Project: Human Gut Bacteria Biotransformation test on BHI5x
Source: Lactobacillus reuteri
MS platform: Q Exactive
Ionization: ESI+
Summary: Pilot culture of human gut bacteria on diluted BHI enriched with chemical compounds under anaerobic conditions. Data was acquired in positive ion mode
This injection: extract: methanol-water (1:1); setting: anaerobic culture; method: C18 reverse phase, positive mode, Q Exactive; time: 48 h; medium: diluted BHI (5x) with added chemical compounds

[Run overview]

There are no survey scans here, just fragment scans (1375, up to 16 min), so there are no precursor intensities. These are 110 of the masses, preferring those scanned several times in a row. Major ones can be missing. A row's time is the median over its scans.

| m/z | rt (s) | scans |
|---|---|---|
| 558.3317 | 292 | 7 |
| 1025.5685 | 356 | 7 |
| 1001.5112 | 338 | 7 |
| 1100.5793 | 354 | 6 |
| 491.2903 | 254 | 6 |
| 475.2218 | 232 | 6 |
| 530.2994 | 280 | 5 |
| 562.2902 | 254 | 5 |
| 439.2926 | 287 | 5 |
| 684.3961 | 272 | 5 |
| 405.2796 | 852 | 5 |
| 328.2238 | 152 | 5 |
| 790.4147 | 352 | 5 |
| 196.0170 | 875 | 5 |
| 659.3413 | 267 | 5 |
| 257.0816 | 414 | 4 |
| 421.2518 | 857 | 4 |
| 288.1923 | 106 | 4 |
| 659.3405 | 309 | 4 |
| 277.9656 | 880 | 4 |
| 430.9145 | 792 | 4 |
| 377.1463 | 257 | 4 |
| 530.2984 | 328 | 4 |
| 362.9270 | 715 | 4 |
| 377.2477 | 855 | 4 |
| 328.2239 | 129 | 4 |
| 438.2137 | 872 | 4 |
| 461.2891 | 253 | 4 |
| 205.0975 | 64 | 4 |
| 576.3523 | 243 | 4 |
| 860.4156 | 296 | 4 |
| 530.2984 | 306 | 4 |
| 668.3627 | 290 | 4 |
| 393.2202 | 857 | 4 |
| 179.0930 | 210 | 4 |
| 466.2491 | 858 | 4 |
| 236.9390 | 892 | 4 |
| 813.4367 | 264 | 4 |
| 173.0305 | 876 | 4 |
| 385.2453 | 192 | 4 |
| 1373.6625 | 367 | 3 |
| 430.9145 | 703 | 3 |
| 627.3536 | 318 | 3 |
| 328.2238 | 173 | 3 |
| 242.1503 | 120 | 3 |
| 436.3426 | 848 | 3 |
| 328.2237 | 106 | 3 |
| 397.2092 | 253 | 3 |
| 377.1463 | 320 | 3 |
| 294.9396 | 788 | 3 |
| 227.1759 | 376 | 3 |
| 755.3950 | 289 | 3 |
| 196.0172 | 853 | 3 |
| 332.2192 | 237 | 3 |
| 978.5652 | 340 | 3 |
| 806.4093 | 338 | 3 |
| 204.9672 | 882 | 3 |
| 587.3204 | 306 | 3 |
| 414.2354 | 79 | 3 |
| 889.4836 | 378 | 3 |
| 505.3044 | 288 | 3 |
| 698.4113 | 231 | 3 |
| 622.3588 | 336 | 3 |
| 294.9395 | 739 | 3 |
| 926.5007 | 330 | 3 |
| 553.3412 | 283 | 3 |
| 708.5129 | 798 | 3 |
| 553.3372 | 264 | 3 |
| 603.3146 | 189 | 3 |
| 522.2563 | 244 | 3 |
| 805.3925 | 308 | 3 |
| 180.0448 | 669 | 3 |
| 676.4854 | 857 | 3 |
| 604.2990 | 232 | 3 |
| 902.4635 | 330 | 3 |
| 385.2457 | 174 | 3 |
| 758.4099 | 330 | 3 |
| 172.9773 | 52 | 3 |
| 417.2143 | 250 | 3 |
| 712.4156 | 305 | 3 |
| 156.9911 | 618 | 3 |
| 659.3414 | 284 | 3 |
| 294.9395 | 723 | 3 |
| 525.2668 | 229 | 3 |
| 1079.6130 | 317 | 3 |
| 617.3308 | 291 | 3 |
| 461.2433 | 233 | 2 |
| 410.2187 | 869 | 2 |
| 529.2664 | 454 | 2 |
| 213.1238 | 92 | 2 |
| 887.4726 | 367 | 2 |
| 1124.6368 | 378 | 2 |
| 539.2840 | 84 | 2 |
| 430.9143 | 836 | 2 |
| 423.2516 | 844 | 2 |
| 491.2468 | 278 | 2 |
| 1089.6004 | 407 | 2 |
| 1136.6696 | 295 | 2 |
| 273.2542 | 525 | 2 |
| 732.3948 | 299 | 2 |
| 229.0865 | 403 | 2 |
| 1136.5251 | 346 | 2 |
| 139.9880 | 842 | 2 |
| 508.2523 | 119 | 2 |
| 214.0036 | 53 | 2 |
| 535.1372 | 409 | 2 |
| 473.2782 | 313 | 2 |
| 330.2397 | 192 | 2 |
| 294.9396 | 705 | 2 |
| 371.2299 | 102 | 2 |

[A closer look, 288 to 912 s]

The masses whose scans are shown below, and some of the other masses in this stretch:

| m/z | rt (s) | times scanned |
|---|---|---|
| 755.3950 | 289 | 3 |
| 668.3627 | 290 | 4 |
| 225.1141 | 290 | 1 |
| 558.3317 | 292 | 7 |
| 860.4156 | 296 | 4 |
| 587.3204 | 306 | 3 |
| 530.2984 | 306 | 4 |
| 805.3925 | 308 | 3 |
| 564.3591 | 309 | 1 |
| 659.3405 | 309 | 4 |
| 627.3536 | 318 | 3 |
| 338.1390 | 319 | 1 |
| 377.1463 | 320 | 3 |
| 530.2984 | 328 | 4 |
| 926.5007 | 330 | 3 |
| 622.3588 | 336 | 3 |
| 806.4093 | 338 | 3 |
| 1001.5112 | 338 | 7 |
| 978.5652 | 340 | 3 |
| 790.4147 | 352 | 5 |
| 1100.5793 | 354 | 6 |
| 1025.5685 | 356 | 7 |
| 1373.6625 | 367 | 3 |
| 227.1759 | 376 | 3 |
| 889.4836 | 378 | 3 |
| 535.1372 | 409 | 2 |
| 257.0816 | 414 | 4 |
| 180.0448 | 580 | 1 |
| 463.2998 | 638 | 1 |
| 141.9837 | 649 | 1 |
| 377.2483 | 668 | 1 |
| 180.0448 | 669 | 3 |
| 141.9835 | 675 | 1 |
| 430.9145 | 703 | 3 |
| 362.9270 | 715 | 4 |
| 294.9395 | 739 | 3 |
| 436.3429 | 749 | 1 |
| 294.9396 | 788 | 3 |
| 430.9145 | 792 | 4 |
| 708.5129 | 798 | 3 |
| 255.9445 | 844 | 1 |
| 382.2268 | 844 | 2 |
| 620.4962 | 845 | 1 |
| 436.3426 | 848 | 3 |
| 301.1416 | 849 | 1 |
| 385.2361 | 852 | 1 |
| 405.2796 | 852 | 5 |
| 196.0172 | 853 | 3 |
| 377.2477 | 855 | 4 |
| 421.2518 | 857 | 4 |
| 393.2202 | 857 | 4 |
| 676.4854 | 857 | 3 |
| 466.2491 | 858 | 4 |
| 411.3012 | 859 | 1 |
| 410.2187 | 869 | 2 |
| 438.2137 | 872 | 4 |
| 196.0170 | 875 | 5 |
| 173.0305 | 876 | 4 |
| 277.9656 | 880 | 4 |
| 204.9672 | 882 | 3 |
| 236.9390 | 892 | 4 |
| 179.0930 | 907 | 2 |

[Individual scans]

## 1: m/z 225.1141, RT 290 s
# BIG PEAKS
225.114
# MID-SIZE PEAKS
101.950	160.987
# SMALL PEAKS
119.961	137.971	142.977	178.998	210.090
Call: Ion formula probably C13H13N4+.

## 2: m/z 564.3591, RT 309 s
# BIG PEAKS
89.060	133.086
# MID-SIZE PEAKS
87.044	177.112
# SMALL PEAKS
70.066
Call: Ion formula C24H54NO13+; adduct and structure open.
Peak assignments: 87.044: C4H7O2+; 89.060: C4H9O2+; 133.086: C6H13O3+; 177.112: C8H17O4+

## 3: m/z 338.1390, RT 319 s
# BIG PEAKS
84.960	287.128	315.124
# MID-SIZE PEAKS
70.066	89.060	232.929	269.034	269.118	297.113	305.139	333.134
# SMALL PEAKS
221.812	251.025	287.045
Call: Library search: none. No formula scored well. Fragments with one fitting formula: 89.060 C4H9O2+, 70.066 C4H8N+. Possible markers: 70.066 (proline immonium).

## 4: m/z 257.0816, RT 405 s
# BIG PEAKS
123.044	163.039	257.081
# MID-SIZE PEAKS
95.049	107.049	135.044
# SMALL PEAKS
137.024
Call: Level 2: Dihydrodaidzein | C15H12O4 | [M+H]+ | O=C1c2ccc(O)cc2OCC1c1ccc(O)cc1.
Peak assignments: 95.049: C6H7O+ (*c1ccc(O)cc1); 107.049: C7H7O+; 123.044: C7H7O2+; 135.044: C8H7O2+; 137.024: C7H5O3+; 163.039: C9H7O3+ (*C1COc2cc(O)ccc2C1=O); 257.081: C15H13O4+ precursor

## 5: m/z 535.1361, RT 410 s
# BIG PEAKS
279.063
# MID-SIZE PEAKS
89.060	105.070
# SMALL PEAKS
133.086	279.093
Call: Elutes with scan 4, and together they fit one molecule, C15H12O4, as [M+H]+ there and [2M+Na]+ here. The ion is then C30H24NaO8+.
Peak assignments: 105.070: C8H9+; 279.063: C15H12NaO4+

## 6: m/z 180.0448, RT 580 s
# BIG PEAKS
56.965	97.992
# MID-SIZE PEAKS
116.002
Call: Reads as calcium adduct ion (CaC6H10N3O+).

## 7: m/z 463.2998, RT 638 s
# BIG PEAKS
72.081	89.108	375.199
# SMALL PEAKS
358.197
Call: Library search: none. Candidate ion formulas, none certain: C26H43N2O3S+ 0.69. The first would be C26H42N2O3S as [M+H]+. Assuming C26H43N2O3S+: fragment formulas: 375.199 C22H31O3S+, 89.108 C4H13N2+, 72.081 C4H10N+.

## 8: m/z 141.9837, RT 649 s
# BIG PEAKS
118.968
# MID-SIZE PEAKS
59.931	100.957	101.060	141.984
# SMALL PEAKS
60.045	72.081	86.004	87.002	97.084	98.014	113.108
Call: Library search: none. No formula scored well.

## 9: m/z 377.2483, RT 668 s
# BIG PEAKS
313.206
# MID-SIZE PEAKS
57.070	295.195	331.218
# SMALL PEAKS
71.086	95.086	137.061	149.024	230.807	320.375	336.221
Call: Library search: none. No formula scored well. Fragments with one fitting formula: 95.086 C7H11+, 71.086 C5H11+, 57.070 C4H9+.

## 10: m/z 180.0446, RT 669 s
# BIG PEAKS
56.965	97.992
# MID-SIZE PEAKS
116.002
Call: Reads as calcium adduct ion (CaC6H10N3O+).

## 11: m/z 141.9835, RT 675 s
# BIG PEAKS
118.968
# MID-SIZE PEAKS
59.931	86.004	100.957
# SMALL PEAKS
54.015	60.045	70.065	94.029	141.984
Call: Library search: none. No formula scored well.

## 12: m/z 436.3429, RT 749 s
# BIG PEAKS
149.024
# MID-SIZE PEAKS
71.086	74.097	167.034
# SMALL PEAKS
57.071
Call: Ion C26H46NO4+, likely [M+NH4]+ of C26H42O4; structure open.
Peak assignments: 57.071: C4H9+; 71.086: C5H11+; 149.024: C8H5O3+; 167.034: C8H7O4+

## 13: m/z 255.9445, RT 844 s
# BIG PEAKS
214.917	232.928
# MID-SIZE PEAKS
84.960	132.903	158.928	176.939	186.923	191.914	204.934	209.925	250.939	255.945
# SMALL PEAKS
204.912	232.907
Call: Reads as inorganic or metal-containing ion.

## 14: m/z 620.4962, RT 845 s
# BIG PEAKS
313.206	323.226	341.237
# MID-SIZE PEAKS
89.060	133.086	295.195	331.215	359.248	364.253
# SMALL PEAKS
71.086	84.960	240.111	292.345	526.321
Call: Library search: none. No formula scored well. Fragments with one fitting formula: 133.086 C6H13O3+, 89.060 C4H9O2+, 71.086 C5H11+.

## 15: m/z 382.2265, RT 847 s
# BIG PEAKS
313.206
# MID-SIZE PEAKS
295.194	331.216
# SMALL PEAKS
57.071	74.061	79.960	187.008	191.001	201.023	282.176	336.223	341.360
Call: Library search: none. Candidate ion formulas, none certain: C20H33ClN3O2+ 0.10. Fragments with one fitting formula: 74.061 C3H8NO+, 57.071 C4H9+.

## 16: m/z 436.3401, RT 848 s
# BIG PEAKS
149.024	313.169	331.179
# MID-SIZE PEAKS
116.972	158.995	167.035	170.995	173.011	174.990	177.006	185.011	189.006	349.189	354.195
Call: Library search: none. No formula scored well.

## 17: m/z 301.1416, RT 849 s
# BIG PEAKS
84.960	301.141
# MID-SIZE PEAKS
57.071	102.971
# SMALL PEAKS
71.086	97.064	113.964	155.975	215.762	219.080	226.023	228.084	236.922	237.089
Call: Ion formula probably C16H22NaO4+. Some main peaks are unassigned, so the spectrum may be mixed.

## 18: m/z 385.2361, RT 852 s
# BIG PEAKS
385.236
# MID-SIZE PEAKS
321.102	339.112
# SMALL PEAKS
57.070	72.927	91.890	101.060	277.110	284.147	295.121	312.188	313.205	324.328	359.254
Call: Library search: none. No formula scored well. Fragments with one fitting formula: 101.060 C5H9O2+, 57.070 C4H9+.

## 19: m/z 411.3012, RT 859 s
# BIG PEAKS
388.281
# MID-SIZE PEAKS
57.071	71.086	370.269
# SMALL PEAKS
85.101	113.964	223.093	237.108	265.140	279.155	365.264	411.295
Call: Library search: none. No formula scored well. Fragments with one fitting formula: 85.101 C6H13+, 71.086 C5H11+, 57.071 C4H9+.

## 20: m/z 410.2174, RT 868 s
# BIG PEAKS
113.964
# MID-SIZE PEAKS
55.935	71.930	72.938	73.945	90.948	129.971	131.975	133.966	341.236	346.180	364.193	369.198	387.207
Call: Reads as iron adduct ion (FeC15H38N4O5+).

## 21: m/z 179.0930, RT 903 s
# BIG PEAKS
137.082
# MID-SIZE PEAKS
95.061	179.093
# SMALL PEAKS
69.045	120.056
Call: Ion formula C8H11N4O+; adduct and structure open.
Peak assignments: 69.045: C3H5N2+; 95.061: C5H7N2+ (C3H4N2O lost); 120.056: C6H6N3+ (C2H5NO lost); 137.082: C6H9N4+ (C2H2O lost); 179.093: C8H11N4O+ precursor

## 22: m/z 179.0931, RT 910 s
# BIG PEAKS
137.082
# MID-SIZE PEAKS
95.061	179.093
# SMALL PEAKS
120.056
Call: Ion formula C8H11N4O+; adduct and structure open.
Peak assignments: 95.061: C5H7N2+ (C3H4N2O lost); 120.056: C6H6N3+ (C2H5NO lost); 137.082: C6H9N4+ (C2H2O lost); 179.093: C8H11N4O+ precursor

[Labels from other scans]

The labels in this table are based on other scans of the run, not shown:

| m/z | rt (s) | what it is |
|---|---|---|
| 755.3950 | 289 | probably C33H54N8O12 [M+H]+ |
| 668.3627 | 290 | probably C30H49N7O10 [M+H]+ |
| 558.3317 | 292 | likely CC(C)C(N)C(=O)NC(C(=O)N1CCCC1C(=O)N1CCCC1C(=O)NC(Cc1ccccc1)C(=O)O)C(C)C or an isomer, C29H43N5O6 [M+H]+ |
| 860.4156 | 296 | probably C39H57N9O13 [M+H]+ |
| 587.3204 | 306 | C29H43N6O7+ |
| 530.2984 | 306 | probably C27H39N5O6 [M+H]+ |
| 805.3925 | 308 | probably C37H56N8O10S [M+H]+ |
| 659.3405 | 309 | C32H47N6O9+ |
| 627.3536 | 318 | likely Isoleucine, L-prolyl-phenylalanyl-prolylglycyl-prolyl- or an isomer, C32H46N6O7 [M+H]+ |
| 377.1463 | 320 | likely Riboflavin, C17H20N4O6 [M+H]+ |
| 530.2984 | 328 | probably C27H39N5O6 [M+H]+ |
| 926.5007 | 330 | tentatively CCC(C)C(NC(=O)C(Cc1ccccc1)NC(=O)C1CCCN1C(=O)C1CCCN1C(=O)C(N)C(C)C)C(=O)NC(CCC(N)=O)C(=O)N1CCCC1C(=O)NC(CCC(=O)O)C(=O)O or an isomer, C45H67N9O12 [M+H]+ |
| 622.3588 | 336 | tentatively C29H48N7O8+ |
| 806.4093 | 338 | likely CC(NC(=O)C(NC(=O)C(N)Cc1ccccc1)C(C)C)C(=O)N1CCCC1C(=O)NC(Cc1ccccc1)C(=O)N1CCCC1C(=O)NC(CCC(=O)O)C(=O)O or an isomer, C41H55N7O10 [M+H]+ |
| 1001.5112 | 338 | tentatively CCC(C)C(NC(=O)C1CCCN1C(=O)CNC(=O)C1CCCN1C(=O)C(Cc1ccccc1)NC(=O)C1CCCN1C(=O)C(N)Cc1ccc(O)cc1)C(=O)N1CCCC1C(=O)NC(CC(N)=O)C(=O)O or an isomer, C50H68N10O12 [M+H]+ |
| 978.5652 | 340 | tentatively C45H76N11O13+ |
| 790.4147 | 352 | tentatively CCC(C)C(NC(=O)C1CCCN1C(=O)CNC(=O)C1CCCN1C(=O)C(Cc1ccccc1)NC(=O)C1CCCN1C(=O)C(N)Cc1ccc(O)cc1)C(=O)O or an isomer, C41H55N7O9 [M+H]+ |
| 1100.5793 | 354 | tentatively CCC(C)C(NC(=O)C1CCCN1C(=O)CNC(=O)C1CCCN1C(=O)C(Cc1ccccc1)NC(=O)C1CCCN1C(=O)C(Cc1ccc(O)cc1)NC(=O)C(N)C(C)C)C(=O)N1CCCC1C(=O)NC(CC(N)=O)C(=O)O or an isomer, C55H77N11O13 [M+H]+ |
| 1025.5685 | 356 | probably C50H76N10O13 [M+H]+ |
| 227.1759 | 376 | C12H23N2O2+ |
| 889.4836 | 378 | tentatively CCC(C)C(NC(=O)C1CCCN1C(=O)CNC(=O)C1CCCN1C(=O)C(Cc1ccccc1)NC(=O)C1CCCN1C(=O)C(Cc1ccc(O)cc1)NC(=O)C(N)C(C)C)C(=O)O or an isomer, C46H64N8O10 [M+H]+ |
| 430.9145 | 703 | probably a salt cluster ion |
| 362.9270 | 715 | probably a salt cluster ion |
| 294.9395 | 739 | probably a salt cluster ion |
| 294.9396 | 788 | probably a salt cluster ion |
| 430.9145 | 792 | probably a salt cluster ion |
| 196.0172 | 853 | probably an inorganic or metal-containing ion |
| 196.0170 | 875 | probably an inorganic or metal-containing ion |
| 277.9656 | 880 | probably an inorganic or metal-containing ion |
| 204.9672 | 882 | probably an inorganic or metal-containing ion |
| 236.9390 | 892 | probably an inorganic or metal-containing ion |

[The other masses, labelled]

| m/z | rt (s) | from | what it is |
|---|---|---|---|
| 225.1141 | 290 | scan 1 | tentatively C13H13N4+ |
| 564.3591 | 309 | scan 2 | C24H54NO13+ |
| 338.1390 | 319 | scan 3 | unlabelled |
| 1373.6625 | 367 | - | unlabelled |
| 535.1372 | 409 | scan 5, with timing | probably [2M+Na]+ of the molecule that gives 257.0816 (putatively Dihydrodaidzein) |
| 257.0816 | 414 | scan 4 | putatively Dihydrodaidzein, C15H12O4 [M+H]+ |
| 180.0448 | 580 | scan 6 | probably a calcium adduct ion |
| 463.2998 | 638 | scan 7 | unlabelled |
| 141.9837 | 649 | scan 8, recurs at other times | unlabelled (perhaps background, or a peak's tail) |
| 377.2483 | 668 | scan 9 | unlabelled |
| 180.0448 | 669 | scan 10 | probably a calcium adduct ion |
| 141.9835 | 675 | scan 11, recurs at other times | unlabelled (perhaps background, or a peak's tail) |
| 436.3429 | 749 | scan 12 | probably C26H42O4 [M+NH4]+ |
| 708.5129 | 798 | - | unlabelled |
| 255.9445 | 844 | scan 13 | probably an inorganic or metal-containing ion |
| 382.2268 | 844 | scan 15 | unlabelled |
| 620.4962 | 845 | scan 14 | unlabelled |
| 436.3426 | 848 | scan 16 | unlabelled |
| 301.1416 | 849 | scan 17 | tentatively C16H22NaO4+ (the spectrum may be mixed) |
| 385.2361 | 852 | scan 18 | unlabelled |
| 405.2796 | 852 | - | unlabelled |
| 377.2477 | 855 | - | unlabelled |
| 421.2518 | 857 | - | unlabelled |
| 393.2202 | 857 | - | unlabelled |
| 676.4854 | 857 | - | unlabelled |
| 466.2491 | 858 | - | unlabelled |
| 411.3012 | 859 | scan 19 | unlabelled |
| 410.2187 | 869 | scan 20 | probably an iron adduct ion |
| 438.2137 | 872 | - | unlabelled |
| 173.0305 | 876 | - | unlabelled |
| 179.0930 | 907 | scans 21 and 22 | C8H11N4O+ |

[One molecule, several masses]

- At 414 s, 2 masses probably come from one molecule, putatively Dihydrodaidzein (C15H12O4): 257.0816 [M+H]+ and 535.1372 [2M+Na]+.